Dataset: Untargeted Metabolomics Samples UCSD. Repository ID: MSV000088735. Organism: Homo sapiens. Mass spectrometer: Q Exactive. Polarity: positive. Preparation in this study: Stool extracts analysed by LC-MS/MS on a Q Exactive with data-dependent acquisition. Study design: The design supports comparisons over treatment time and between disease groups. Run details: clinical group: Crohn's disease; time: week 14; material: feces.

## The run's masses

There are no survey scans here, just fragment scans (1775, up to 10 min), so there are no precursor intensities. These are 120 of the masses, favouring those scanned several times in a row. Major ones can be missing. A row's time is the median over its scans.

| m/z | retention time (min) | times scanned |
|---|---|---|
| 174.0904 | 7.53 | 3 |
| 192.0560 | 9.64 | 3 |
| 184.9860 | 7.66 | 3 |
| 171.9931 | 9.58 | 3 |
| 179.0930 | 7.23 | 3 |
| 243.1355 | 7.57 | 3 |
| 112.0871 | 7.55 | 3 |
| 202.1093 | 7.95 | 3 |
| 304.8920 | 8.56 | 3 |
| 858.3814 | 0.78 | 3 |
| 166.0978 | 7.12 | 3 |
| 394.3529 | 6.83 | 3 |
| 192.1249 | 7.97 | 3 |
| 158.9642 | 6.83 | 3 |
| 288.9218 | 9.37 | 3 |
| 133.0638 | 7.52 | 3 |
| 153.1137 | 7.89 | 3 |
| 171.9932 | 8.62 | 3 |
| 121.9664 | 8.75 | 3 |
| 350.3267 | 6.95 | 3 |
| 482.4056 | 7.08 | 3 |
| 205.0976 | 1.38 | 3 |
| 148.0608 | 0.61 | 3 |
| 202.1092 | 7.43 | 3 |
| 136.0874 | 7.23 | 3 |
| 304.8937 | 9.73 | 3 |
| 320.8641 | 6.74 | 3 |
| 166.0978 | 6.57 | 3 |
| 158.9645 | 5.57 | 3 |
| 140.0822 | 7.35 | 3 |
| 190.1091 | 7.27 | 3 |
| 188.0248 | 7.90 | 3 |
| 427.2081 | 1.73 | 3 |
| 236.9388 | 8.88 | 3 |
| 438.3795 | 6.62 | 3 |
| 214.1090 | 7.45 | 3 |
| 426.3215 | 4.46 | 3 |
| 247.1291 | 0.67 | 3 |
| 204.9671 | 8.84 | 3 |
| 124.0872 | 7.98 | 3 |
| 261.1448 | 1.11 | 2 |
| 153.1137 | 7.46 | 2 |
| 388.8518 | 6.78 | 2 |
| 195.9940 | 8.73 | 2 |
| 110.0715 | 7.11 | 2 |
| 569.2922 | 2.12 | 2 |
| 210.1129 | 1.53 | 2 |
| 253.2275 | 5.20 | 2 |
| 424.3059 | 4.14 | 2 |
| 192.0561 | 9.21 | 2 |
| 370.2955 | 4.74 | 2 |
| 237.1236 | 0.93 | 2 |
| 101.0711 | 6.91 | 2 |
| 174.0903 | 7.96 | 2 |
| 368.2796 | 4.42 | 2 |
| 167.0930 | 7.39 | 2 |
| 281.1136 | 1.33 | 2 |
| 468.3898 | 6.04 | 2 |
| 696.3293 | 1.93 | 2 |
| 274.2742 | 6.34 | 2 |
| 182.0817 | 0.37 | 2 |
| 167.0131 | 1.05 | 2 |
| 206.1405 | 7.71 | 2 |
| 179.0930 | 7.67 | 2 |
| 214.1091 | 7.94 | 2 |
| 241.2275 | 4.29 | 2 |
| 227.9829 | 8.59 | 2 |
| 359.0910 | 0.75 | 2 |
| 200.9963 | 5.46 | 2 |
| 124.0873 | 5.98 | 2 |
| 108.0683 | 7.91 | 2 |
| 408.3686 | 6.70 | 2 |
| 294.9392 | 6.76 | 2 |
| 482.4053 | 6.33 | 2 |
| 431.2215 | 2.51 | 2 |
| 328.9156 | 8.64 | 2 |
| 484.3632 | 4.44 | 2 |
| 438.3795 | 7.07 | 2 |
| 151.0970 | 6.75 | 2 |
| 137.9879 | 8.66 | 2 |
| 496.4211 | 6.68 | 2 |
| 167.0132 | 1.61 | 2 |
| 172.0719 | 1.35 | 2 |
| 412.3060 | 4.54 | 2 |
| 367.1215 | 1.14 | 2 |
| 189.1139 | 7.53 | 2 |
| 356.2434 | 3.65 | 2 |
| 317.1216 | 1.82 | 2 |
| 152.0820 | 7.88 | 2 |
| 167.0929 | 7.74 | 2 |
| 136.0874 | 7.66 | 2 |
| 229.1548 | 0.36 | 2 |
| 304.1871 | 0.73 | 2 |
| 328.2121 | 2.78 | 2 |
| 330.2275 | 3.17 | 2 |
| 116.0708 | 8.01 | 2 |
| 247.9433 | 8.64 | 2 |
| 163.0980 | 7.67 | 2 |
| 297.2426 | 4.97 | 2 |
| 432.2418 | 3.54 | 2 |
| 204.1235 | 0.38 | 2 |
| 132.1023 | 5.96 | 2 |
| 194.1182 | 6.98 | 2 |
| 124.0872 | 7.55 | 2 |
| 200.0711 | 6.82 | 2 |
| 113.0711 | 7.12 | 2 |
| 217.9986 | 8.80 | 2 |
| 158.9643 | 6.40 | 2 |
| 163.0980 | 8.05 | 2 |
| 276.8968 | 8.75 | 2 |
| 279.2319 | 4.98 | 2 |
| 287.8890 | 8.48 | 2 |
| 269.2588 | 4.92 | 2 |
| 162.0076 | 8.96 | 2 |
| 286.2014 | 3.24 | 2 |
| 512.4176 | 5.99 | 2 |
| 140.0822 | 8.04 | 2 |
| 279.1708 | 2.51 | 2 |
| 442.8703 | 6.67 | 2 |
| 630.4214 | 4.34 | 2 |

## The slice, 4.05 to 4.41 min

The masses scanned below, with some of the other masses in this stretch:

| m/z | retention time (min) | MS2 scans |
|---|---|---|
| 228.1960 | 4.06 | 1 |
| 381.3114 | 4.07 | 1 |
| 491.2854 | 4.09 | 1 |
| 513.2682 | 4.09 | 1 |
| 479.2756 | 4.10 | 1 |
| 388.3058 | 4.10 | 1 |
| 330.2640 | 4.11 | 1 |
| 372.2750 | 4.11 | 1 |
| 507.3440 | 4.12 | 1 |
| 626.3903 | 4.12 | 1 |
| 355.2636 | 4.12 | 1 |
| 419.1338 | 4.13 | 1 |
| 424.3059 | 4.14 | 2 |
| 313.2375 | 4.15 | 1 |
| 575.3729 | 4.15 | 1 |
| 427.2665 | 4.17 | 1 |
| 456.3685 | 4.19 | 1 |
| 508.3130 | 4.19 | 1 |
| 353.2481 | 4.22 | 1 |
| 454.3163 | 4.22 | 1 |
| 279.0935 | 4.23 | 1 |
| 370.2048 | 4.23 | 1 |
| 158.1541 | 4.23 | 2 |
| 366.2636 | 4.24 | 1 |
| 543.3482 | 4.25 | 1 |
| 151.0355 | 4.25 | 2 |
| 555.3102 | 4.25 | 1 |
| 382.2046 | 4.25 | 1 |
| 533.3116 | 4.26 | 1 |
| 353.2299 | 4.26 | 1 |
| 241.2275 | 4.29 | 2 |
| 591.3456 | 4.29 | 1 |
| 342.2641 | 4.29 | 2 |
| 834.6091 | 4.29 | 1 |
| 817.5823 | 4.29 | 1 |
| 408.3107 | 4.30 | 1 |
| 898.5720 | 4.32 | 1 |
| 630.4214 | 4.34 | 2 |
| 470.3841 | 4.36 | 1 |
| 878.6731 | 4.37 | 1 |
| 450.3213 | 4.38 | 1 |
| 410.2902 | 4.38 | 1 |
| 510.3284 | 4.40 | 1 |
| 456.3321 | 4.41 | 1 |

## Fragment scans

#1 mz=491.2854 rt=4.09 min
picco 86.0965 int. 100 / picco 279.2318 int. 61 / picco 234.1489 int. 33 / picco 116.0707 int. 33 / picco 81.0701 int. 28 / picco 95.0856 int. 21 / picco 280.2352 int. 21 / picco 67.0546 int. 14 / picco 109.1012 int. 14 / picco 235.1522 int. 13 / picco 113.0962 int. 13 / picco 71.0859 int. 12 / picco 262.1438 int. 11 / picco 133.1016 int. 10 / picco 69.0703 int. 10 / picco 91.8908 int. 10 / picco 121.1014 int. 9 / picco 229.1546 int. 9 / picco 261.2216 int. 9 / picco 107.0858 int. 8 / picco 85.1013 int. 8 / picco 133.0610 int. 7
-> By mass alone: 133.1016 C10H13+, 121.1014 C9H13+, 116.0707 C5H10NO2+, 113.0962 C7H13O+, 109.1012 C8H13+, 107.0858 C8H11+, 95.0856 C7H11+, 86.0965 C5H12N+, 85.1013 C6H13+, 81.0701 C6H9+, 71.0859 C5H11+, 69.0703 C5H9+, 67.0546 C5H7+. No confident formula. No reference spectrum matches.

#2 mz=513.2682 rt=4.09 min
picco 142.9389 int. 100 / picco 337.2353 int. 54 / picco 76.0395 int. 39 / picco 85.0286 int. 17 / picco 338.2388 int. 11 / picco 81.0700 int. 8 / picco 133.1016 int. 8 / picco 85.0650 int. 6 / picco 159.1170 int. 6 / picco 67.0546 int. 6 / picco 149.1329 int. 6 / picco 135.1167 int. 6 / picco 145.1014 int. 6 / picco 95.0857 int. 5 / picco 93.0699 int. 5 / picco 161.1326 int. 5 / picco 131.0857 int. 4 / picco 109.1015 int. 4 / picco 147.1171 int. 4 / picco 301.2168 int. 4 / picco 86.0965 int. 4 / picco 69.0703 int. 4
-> Losses from the precursor: C6H8O6 to 337.2353. By mass alone: 159.1170 C12H15+, 149.1329 C11H17+, 145.1014 C11H13+, 135.1167 C10H15+, 133.1016 C10H13+, 95.0857 C7H11+, 85.0650 C5H9O+, 85.0286 C4H5O2+, 81.0700 C6H9+, 76.0395 C2H6NO2+, 67.0546 C5H7+. No confident formula. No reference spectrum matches.

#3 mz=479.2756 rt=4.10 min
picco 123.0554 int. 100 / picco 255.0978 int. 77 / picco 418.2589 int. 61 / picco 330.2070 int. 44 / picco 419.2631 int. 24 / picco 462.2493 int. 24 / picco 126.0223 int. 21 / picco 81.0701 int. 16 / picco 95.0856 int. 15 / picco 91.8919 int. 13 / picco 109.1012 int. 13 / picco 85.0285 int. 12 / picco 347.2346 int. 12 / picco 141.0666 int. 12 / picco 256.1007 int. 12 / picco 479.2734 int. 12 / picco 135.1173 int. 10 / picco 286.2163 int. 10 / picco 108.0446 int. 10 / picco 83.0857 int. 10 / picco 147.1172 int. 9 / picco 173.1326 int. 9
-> Tentative composition C25H39N2O7+. A better scan would help confirm this. Confidence 0.86.
Assigned peaks: 479.2734 = C25H39N2O7+ (precursor) | 462.2493 = C25H36NO7+ | 418.2589 = C24H36NO5+ | 347.2346 = C20H31N2O3+ | 330.2070 = C20H28NO3+ | 286.2163 = C19H28NO+ | 255.0978 = C11H15N2O5+ | 173.1326 = C13H17+ | 147.1172 = C11H15+ | 141.0666 = C6H9N2O2+ | 135.1173 = C10H15+ | 123.0554 = C6H7N2O+ | 109.1012 = C8H13+ | 108.0446 = C6H6NO+ | 95.0856 = C7H11+ | 85.0285 = C4H5O2+ | 83.0857 = C6H11+ | 81.0701 = C6H9+

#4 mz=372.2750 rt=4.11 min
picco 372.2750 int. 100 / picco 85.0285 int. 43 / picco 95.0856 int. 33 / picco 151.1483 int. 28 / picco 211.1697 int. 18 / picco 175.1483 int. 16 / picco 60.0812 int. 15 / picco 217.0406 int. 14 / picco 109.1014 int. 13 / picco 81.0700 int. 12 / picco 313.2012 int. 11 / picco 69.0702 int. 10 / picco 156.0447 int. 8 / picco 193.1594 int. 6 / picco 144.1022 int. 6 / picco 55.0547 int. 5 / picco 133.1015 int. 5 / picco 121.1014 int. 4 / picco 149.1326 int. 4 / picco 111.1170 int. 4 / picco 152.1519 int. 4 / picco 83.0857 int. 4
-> [M+H]+ of CAR 13:1;O, C20H37NO5 (rule-based lipid annotation).
Assigned peaks: 372.2750 = C20H38NO5+ (precursor) | 313.2012 = C17H29O5+ | 211.1697 = C13H23O2+ | 193.1594 = C13H21O+ | 175.1483 = C13H19+ | 151.1483 = C11H19+ | 149.1326 = C11H17+ | 144.1022 = C7H14NO2+ | 133.1015 = C10H13+ | 121.1014 = C9H13+ | 111.1170 = C8H15+ | 109.1014 = C8H13+ | 95.0856 = C7H11+ | 85.0285 = C4H5O2+ | 83.0857 = C6H11+ | 81.0700 = C6H9+ | 69.0702 = C5H9+ | 60.0812 = C3H10N+ | 55.0547 = C4H7+

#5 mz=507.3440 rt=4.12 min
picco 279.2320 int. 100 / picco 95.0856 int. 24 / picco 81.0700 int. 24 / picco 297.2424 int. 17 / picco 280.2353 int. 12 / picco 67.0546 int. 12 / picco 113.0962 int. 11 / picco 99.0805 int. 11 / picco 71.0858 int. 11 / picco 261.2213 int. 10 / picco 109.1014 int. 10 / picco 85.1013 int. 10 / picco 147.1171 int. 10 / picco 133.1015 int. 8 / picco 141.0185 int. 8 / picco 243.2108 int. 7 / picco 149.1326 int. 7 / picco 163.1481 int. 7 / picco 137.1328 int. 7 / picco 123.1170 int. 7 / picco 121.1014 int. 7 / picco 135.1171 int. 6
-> [M+H]+ of C28H46N2O6; a weak lead is Asn-UDCA, CC(CCC(=O)NC(CC(N)=O)C(=O)O)C1CCC2C3C(O)CC4CC(O)CCC4(C)C3CCC12C or something close to it. A better scan would help confirm this. Confidence 0.57.
Assigned peaks: 297.2424 = C18H33O3+ | 279.2320 = C18H31O2+ | 261.2213 = C18H29O+ | 243.2108 = C18H27+ | 163.1481 = C12H19+ | 149.1326 = C11H17+ | 147.1171 = C11H15+ | 141.0185 = C6H5O4+ | 137.1328 = C10H17+ | 135.1171 = C10H15+ | 133.1015 = C10H13+ | 123.1170 = C9H15+ | 121.1014 = C9H13+ | 113.0962 = C7H13O+ | 109.1014 = C8H13+ | 99.0805 = C6H11O+ | 95.0856 = C7H11+ | 85.1013 = C6H13+ | 81.0700 = C6H9+ | 71.0858 = C5H11+ | 67.0546 = C5H7+

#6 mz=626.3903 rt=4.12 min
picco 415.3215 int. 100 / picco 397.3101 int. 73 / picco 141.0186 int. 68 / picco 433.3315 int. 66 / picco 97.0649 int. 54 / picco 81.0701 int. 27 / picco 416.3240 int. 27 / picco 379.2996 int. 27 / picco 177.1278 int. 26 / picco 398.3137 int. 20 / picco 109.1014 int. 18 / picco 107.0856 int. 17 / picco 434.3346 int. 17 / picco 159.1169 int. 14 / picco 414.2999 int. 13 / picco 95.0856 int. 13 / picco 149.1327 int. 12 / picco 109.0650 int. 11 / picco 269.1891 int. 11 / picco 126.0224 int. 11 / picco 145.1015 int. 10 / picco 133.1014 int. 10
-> C33H56NO10+; most likely C33H52O10 as [M+NH4]+. No structure assigned. Confidence 0.91.
Assigned peaks: 433.3315 = C27H45O4+ | 415.3215 = C27H43O3+ | 414.2999 = C26H40NO3+ | 397.3101 = C27H41O2+ | 177.1278 = C12H17O+ | 159.1169 = C12H15+ | 149.1327 = C11H17+ | 145.1015 = C11H13+ | 141.0186 = C6H5O4+ | 133.1014 = C10H13+ | 109.1014 = C8H13+ | 109.0650 = C7H9O+ | 107.0856 = C8H11+ | 97.0649 = C6H9O+ | 95.0856 = C7H11+ | 81.0701 = C6H9+

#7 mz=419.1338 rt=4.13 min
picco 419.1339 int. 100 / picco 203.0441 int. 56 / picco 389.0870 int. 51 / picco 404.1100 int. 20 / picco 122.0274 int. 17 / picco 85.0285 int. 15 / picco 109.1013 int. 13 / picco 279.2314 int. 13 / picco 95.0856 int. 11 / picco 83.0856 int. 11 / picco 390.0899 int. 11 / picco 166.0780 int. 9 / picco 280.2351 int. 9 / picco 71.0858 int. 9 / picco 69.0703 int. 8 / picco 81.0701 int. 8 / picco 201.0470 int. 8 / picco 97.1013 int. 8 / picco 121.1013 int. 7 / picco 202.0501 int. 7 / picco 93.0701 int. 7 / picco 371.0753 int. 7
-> Tentative composition C21H23O9+. Confidence 0.66.
Assigned peaks: 419.1339 = C21H23O9+ (precursor) | 404.1100 = C20H20O9+• | 389.0870 = C19H17O9+ | 166.0780 = C13H10+• | 121.1013 = C9H13+ | 109.1013 = C8H13+ | 97.1013 = C7H13+ | 95.0856 = C7H11+ | 93.0701 = C7H9+ | 85.0285 = C4H5O2+ | 83.0856 = C6H11+ | 81.0701 = C6H9+ | 71.0858 = C5H11+ | 69.0703 = C5H9+

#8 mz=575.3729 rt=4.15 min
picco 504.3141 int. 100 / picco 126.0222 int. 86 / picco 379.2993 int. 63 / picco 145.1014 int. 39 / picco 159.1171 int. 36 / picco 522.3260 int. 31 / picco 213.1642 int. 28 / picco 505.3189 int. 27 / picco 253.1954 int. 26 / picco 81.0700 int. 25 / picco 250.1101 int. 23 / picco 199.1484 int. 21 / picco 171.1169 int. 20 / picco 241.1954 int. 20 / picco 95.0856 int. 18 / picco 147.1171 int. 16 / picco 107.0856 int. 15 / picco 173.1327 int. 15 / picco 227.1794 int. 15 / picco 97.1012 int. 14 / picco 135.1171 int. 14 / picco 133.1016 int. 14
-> [M+NH4]+ of C29H51NO7S; a weak lead is CC(CCCC(C)C1CCC2C3C(O)CC4CC(O)CCC4(C)C3CC(O)C12C)C(=O)NCCS(=O)(=O)O or something close to it. Confidence 0.52. Class: Steroids and steroid derivatives.
Assigned peaks: 522.3260 = C29H48NO5S+ | 504.3141 = C29H46NO4S+ | 253.1954 = C19H25+ | 250.1101 = C16H14N2O+• | 241.1954 = C18H25+ | 227.1794 = C17H23+ | 213.1642 = C16H21+ | 199.1484 = C15H19+ | 173.1327 = C13H17+ | 171.1169 = C13H15+ | 159.1171 = C12H15+ | 147.1171 = C11H15+ | 145.1014 = C11H13+ | 135.1171 = C10H15+ | 133.1016 = C10H13+ | 126.0222 = C2H8NO3S+ | 107.0856 = C8H11+ | 97.1012 = C7H13+ | 95.0856 = C7H11+ | 81.0700 = C6H9+
Possible structures for C29H51NO7S [M+NH4]+ (probability): CC(CCCC(C)C1CCC2C3C(O)CC4CC(O)CCC4(C)C3CC(O)C12C)C(=O)NCCS(=O)(=O)O 0.27 | CC(CCCC(C)C1CCC2C3C(O)CC4CC(O)CC(O)C4(C)C3CCC12C)C(=O)NCCS(=O)(=O)O 0.03 | something else 0.70

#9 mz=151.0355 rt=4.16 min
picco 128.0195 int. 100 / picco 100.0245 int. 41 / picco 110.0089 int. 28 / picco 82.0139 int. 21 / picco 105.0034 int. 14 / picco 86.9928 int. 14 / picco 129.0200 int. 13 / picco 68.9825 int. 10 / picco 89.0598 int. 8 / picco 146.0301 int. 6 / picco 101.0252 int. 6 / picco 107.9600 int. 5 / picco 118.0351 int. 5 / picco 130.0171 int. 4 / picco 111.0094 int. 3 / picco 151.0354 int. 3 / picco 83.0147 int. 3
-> Probably not a sample metabolite as such: magnesium adduct ion, MgC5H7N2O2+. Confidence 0.79.

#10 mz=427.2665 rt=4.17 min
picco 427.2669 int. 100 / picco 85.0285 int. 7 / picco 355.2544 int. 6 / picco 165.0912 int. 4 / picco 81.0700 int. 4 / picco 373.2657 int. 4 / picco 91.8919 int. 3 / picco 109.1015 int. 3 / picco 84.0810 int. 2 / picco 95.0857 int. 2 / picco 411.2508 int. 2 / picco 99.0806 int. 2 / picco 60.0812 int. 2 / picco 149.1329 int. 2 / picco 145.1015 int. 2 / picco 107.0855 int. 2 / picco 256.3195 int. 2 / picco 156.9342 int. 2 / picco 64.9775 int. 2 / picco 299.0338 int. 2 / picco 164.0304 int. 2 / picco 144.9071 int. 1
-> By mass alone: 149.1329 C11H17+, 145.1015 C11H13+, 109.1015 C8H13+, 107.0855 C8H11+, 99.0806 C6H11O+, 95.0857 C7H11+, 85.0285 C4H5O2+, 84.0810 C5H10N+, 81.0700 C6H9+, 60.0812 C3H10N+. No confident formula. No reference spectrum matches.

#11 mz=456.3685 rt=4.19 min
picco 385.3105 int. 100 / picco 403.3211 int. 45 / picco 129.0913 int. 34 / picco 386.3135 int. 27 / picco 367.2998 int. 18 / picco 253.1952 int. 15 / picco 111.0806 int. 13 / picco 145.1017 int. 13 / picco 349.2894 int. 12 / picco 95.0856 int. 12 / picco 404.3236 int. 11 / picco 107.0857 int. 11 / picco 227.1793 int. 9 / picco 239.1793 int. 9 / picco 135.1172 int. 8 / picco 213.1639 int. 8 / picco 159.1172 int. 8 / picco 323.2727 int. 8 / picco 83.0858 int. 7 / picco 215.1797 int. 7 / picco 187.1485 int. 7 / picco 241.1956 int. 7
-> [M+NH4]+ of C26H46O5; a weak lead is CC(O)C(O)CCC(C)C1CCC2C3C(O)CC4CC(O)CCC4(C)C3CC(O)C12C or something close to it. Confidence 0.52. Class: Steroids and steroid derivatives.
Assigned peaks: 403.3211 = C26H43O3+ | 385.3105 = C26H41O2+ | 367.2998 = C26H39O+ | 241.1956 = C18H25+ | 239.1793 = C18H23+ | 227.1793 = C17H23+ | 215.1797 = C16H23+ | 213.1639 = C16H21+ | 187.1485 = C14H19+ | 159.1172 = C12H15+ | 145.1017 = C11H13+ | 135.1172 = C10H15+ | 129.0913 = C7H13O2+ | 111.0806 = C7H11O+ | 107.0857 = C8H11+ | 95.0856 = C7H11+ | 83.0858 = C6H11+
Possible structures for C26H46O5 [M+NH4]+ (probability): CC(O)C(O)CCC(C)C1CCC2C3C(O)CC4CC(O)CCC4(C)C3CC(O)C12C 0.22 | CC(CCC(O)CCO)C1CCC2C3C(O)CC4CC(O)CCC4(C)C3CC(O)C12C 0.13 | something else 0.65

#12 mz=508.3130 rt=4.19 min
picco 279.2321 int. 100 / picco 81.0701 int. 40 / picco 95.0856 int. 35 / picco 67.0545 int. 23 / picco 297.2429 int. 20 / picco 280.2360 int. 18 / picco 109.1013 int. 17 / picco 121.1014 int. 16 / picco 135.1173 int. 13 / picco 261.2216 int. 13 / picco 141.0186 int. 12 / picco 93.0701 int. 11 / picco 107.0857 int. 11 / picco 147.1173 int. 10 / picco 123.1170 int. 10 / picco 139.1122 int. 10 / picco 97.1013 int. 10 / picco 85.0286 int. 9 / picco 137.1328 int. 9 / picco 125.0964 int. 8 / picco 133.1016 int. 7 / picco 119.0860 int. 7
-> C24H46NO10+; most likely C24H42O10 as [M+NH4]+. No structure assigned. Confidence 0.95. Class: Fatty Acyls.
Assigned peaks: 297.2429 = C18H33O3+ | 279.2321 = C18H31O2+ | 261.2216 = C18H29O+ | 147.1173 = C11H15+ | 141.0186 = C6H5O4+ | 139.1122 = C9H15O+ | 137.1328 = C10H17+ | 135.1173 = C10H15+ | 133.1016 = C10H13+ | 125.0964 = C8H13O+ | 123.1170 = C9H15+ | 121.1014 = C9H13+ | 119.0860 = C9H11+ | 109.1013 = C8H13+ | 107.0857 = C8H11+ | 97.1013 = C7H13+ | 95.0856 = C7H11+ | 93.0701 = C7H9+ | 85.0286 = C4H5O2+ | 81.0701 = C6H9+ | 67.0545 = C5H7+
Possible structures for C24H42O10 [M+NH4]+ (probability): 12-Hydroxy-13-O-glucuronoside-octadec-9Z-enoate, CCCCCC(O)C(CC=CCCCCCCCC(=O)O)OC1OC(C(=O)O)C(O)C(O)C1O 0.11 | 12-O-Glucuronoside-13-hydroxyoctadec-9Z-enoate, CCCCCC(OC1OC(C(=O)O)C(O)C(O)C1O)C(O)CC=CCCCCCCCC(=O)O 0.11 | 9-Hydroxy-10-O-glucuronoside-12Z-octadecenoate, CCCCCC=CCC(OC1OC(C(=O)O)C(O)C(O)C1O)C(O)CCCCCCCC(=O)O 0.06 | 10-Hydroxy-octadec-12Z-enoate-9-glucuronide, CCCCCC=CCC(O)C(CCCCCCCC(=O)O)OC1OC(C(=O)O)C(O)C(O)C1O 0.04 | something else 0.68

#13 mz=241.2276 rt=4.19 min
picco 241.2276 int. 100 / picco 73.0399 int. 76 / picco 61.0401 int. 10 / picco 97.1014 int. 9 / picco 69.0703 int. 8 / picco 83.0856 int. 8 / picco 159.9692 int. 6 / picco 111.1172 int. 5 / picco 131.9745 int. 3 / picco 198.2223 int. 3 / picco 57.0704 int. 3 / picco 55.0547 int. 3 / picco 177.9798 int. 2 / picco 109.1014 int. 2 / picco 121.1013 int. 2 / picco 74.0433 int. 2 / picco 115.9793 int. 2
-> C14H29N2O+; most likely C14H28N2O as [M+H]+. No structure assigned. Confidence 0.88.
Assigned peaks: 241.2276 = C14H29N2O+ (precursor) | 111.1172 = C8H15+ | 97.1014 = C7H13+ | 83.0856 = C6H11+ | 73.0399 = C2H5N2O+ | 69.0703 = C5H9+
Possible structures for C14H28N2O [M+H]+ (probability): 4-undecylimidazolidin-2-one, CCCCCCCCCCCC1CNC(=O)N1 0.08 | 5,5-dipentyl-1,3-diazinan-2-one, CCCCCC1(CCCCC)CNC(=O)NC1 0.07 | 4,5,6-tri(propan-2-yl)-1,3-diazepan-2-one, CC(C)C1CNC(=O)NC(C(C)C)C1C(C)C 0.04 | CCCCCC1(CCCCC)CCNC(=O)N1 (in silico) 0.03 | something else 0.78

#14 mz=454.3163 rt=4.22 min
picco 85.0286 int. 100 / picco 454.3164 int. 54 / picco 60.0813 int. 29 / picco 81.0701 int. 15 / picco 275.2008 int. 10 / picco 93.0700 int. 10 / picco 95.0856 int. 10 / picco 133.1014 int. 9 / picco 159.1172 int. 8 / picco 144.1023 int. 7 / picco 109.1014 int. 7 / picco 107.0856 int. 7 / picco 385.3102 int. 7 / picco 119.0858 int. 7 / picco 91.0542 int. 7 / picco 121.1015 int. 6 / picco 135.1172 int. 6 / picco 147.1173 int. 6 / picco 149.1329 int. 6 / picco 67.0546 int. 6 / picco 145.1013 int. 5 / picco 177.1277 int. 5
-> CAR 18:3;O2, C25H43NO6, [M+H]+; acylcarnitine by its class-specific fragments. Only the carbons, unsaturation and extra oxygens of the chain are known.
Assigned peaks: 454.3164 = C25H44NO6+ (precursor) | 275.2008 = C18H27O2+ | 177.1277 = C12H17O+ | 159.1172 = C12H15+ | 149.1329 = C11H17+ | 147.1173 = C11H15+ | 145.1013 = C11H13+ | 144.1023 = C7H14NO2+ | 135.1172 = C10H15+ | 133.1014 = C10H13+ | 121.1015 = C9H13+ | 119.0858 = C9H11+ | 109.1014 = C8H13+ | 107.0856 = C8H11+ | 95.0856 = C7H11+ | 93.0700 = C7H9+ | 91.0542 = C7H7+ | 85.0286 = C4H5O2+ | 81.0701 = C6H9+ | 67.0546 = C5H7+ | 60.0813 = C3H10N+

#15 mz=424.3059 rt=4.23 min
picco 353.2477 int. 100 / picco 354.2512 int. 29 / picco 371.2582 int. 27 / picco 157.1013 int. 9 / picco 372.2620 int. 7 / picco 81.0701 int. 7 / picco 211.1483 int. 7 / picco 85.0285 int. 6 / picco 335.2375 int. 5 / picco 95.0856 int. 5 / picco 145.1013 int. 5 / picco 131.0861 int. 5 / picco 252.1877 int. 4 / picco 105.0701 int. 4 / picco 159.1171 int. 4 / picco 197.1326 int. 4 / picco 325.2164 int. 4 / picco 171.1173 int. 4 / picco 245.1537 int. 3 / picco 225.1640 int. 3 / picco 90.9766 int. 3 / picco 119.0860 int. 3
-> C24H42NO5+; most likely C24H38O5 as [M+NH4]+. No structure assigned. Confidence 0.75. Class: Steroids and steroid derivatives.
Assigned peaks: 371.2582 = C24H35O3+ | 353.2477 = C24H33O2+ | 335.2375 = C24H31O+ | 211.1483 = C16H19+ | 159.1171 = C12H15+ | 157.1013 = C12H13+ | 145.1013 = C11H13+ | 131.0861 = C10H11+ | 105.0701 = C8H9+ | 95.0856 = C7H11+ | 85.0285 = C4H5O2+ | 81.0701 = C6H9+

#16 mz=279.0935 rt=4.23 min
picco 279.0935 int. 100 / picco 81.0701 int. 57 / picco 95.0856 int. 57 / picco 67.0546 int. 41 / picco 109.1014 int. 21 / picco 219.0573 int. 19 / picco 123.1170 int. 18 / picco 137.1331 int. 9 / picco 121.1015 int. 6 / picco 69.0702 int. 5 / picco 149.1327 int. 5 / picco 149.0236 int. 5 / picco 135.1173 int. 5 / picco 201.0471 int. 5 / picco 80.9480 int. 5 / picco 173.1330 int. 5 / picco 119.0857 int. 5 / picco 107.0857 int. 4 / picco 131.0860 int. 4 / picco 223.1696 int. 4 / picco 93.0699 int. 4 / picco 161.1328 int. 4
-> Composition C18H16OP+; not identified further.

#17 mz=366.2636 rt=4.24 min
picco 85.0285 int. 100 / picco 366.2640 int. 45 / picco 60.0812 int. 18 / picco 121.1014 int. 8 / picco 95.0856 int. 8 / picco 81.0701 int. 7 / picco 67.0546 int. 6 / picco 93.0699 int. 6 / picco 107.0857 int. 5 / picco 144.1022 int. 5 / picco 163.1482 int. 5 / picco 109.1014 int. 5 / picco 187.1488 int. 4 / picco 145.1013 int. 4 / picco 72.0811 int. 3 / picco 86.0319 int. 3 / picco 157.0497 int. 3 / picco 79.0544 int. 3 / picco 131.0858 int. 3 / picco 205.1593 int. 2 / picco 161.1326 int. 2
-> Level 3: CAR 14:3 | C21H35NO4 | [M+H]+. Double-bond position and branching are not determined.
Assigned peaks: 366.2640 = C21H36NO4+ (precursor) | 163.1482 = C12H19+ | 144.1022 = C7H14NO2+ | 121.1014 = C9H13+ | 109.1014 = C8H13+ | 107.0857 = C8H11+ | 95.0856 = C7H11+ | 93.0699 = C7H9+ | 85.0285 = C4H5O2+ | 81.0701 = C6H9+ | 67.0546 = C5H7+ | 60.0812 = C3H10N+

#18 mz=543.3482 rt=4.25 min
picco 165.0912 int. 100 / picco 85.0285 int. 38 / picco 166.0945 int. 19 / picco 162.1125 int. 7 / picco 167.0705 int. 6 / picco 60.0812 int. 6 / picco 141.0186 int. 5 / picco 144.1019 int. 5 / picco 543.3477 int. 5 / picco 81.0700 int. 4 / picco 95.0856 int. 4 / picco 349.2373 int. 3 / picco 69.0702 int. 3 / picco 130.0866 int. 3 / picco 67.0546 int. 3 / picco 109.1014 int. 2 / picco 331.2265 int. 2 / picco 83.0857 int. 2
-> By mass alone: 162.1125 C7H16NO3+, 144.1019 C7H14NO2+, 141.0186 C6H5O4+, 85.0285 C4H5O2+, 60.0812 C3H10N+. No confident formula. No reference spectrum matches.

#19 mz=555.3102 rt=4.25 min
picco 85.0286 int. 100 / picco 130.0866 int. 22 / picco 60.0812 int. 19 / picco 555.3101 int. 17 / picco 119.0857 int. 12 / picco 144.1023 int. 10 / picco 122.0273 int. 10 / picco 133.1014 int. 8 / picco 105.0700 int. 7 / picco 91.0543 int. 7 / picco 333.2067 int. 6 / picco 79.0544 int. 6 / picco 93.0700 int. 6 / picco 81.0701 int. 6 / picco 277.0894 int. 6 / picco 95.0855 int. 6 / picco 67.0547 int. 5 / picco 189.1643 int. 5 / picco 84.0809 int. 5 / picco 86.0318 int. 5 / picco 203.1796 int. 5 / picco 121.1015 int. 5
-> Formula candidates: C28H47N2O7S+, score 0.61. Assuming C28H47N2O7S+: fragment formulas: 333.2067 C20H29O4+, 277.0894 C15H17O3S+, 203.1796 C15H23+, 189.1643 C14H21+, 144.1023 C7H14NO2+, 133.1014 C10H13+, 130.0866 C6H12NO2+, 122.0273 C3H8NO2S+, 121.1015 C9H13+, 119.0857 C9H11+, 105.0700 C8H9+, 95.0855 C7H11+, 93.0700 C7H9+, 91.0543 C7H7+, 85.0286 C4H5O2+, 84.0809 C5H10N+, 81.0701 C6H9+, 79.0544 C6H7+, 67.0547 C5H7+, 60.0812 C3H10N+. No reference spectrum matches.

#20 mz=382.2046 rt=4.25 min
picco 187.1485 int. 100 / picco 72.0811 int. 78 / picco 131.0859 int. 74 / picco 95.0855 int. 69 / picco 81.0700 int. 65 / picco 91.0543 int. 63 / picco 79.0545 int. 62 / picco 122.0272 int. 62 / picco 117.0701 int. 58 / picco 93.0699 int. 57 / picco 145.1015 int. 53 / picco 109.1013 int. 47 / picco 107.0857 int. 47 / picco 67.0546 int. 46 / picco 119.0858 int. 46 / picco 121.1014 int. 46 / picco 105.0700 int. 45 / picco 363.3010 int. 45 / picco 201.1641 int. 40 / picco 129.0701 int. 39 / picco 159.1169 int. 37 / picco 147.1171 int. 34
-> C20H32NO4S+; most likely C20H31NO4S as [M+H]+. No structure assigned. Confidence 0.75.
Assigned peaks: 201.1641 = C15H21+ | 187.1485 = C14H19+ | 159.1169 = C12H15+ | 147.1171 = C11H15+ | 145.1015 = C11H13+ | 131.0859 = C10H11+ | 129.0701 = C10H9+ | 122.0272 = C3H8NO2S+ | 121.1014 = C9H13+ | 119.0858 = C9H11+ | 117.0701 = C9H9+ | 109.1013 = C8H13+ | 107.0857 = C8H11+ | 105.0700 = C8H9+ | 95.0855 = C7H11+ | 93.0699 = C7H9+ | 91.0543 = C7H7+ | 81.0700 = C6H9+ | 79.0545 = C6H7+ | 72.0811 = C4H10N+ | 67.0546 = C5H7+

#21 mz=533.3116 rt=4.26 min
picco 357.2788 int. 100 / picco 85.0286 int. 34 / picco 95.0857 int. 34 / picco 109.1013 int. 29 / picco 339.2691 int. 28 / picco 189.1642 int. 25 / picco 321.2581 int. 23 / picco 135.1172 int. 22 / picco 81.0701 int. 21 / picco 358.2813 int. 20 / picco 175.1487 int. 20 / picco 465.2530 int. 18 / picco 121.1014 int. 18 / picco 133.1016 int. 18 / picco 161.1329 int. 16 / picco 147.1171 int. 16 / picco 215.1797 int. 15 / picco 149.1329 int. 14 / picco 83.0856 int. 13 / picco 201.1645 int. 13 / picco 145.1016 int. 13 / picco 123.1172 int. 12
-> Composition C30H45O8+; not identified further. Confidence 1.00.
Assigned peaks: 357.2788 = C24H37O2+ | 339.2691 = C24H35O+ | 321.2581 = C24H33+ | 215.1797 = C16H23+ | 201.1645 = C15H21+ | 189.1642 = C14H21+ | 175.1487 = C13H19+ | 161.1329 = C12H17+ | 149.1329 = C11H17+ | 147.1171 = C11H15+ | 145.1016 = C11H13+ | 135.1172 = C10H15+ | 133.1016 = C10H13+ | 123.1172 = C9H15+ | 121.1014 = C9H13+ | 109.1013 = C8H13+ | 95.0857 = C7H11+ | 85.0286 = C4H5O2+ | 83.0856 = C6H11+ | 81.0701 = C6H9+
Possible structures for C30H48O10 [M+H-2H2O]+ (probability): chenodeoxycholoyl-24-O-(beta-glucuronate), CC(CCC(=O)OC1OC(C(=O)O)C(O)C(O)C1O)C1CCC2C3C(O)CC4CC(O)CCC4(C)C3CCC12C 0.06 | hyodeoxycholoyl-24-O-(beta-glucuronate), CC(CCC(=O)OC1OC(C(=O)O)C(O)C(O)C1O)C1CCC2C3CC(O)C4CC(O)CCC4(C)C3CCC12C 0.04 | hyodeoxycholate 6-O-(beta-glucuronate), CC(CCC(=O)O)C1CCC2C3CC(OC4OC(C(=O)O)C(O)C(O)C4O)C4CC(O)CCC4(C)C3CCC12C 0.03 | deoxycholoyl-24-O-(beta-glucuronate), CC(CCC(=O)OC1OC(C(=O)O)C(O)C(O)C1O)C1CCC2C3CCC4CC(O)CCC4(C)C3CC(O)C12C 0.03 | something else 0.84

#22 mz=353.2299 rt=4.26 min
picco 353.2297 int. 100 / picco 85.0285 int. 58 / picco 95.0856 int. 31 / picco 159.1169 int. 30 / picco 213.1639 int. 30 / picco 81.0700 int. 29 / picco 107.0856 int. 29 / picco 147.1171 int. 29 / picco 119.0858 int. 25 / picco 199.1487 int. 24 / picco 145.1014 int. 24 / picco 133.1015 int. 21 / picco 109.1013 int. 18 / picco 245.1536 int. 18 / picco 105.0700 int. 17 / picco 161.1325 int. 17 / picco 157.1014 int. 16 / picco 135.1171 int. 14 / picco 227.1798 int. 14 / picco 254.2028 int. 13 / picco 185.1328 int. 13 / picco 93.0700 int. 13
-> Tentative composition C18H34NaO5+. A better scan would help confirm this. Confidence 0.74.
Assigned peaks: 353.2297 = C18H34NaO5+ (precursor) | 227.1798 = C17H23+ | 213.1639 = C16H21+ | 199.1487 = C15H19+ | 185.1328 = C14H17+ | 161.1325 = C12H17+ | 159.1169 = C12H15+ | 157.1014 = C12H13+ | 147.1171 = C11H15+ | 145.1014 = C11H13+ | 135.1171 = C10H15+ | 133.1015 = C10H13+ | 119.0858 = C9H11+ | 109.1013 = C8H13+ | 107.0856 = C8H11+ | 105.0700 = C8H9+ | 95.0856 = C7H11+ | 93.0700 = C7H9+ | 85.0285 = C4H5O2+ | 81.0700 = C6H9+

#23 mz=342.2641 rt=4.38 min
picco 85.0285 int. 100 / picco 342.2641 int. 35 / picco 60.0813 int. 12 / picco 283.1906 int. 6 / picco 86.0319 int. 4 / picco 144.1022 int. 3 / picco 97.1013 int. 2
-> [M+H]+ of CAR 12:1, C19H35NO4 (rule-based lipid annotation).
Assigned peaks: 342.2641 = C19H36NO4+ (precursor) | 283.1906 = C16H27O4+ | 85.0285 = C4H5O2+ | 60.0813 = C3H10N+

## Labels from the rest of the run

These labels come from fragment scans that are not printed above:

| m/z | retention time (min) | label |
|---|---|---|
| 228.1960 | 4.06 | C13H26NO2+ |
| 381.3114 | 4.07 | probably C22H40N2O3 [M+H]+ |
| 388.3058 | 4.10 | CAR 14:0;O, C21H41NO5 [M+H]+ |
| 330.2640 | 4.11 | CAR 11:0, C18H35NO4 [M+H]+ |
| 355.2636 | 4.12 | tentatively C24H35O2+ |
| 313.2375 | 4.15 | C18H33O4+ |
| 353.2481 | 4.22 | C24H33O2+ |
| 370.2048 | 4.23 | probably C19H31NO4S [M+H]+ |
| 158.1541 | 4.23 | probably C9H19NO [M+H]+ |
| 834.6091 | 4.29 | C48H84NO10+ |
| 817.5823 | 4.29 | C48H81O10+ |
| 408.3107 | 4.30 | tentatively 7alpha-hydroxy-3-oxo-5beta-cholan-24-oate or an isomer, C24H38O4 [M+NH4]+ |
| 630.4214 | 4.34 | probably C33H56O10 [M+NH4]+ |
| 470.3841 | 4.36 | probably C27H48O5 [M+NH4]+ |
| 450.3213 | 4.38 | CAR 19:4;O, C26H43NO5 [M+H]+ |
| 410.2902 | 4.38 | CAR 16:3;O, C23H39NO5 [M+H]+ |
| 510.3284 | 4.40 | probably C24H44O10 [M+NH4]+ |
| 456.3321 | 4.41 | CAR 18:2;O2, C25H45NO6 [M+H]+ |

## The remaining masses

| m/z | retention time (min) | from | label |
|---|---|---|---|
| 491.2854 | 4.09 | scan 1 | unknown |
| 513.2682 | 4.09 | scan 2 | unknown |
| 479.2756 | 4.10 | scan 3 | tentatively C25H39N2O7+ |
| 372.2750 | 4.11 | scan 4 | CAR 13:1;O, C20H37NO5 [M+H]+ |
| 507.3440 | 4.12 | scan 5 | tentatively Asn-UDCA or an isomer, C28H46N2O6 [M+H]+ |
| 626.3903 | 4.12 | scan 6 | probably C33H52O10 [M+NH4]+ |
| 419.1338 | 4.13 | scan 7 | tentatively C21H23O9+ |
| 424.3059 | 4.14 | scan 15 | probably C24H38O5 [M+NH4]+ |
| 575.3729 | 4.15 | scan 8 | tentatively CC(CCCC(C)C1CCC2C3C(O)CC4CC(O)CCC4(C)C3CC(O)C12C)C(=O)NCCS(=O)(=O)O or an isomer, C29H51NO7S [M+NH4]+ |
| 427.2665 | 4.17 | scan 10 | unknown |
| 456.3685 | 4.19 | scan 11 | tentatively CC(O)C(O)CCC(C)C1CCC2C3C(O)CC4CC(O)CCC4(C)C3CC(O)C12C or an isomer, C26H46O5 [M+NH4]+ |
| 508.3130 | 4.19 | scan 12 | probably C24H42O10 [M+NH4]+ |
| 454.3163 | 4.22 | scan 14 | CAR 18:3;O2, C25H43NO6 [M+H]+ |
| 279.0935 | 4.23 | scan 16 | probably C18H16OP+ |
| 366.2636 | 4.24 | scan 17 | CAR 14:3, C21H35NO4 [M+H]+ |
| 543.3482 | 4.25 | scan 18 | unknown |
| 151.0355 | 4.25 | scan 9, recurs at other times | probably a magnesium adduct ion (perhaps background, or a peak's tail) |
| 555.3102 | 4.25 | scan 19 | unknown |
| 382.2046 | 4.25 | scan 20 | probably C20H31NO4S [M+H]+ |
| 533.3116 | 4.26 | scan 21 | C30H45O8+ |
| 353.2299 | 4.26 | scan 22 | tentatively C18H34NaO5+ |
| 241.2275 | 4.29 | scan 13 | probably C14H28N2O [M+H]+ |
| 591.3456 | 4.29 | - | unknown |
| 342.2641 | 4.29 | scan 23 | CAR 12:1, C19H35NO4 [M+H]+ |
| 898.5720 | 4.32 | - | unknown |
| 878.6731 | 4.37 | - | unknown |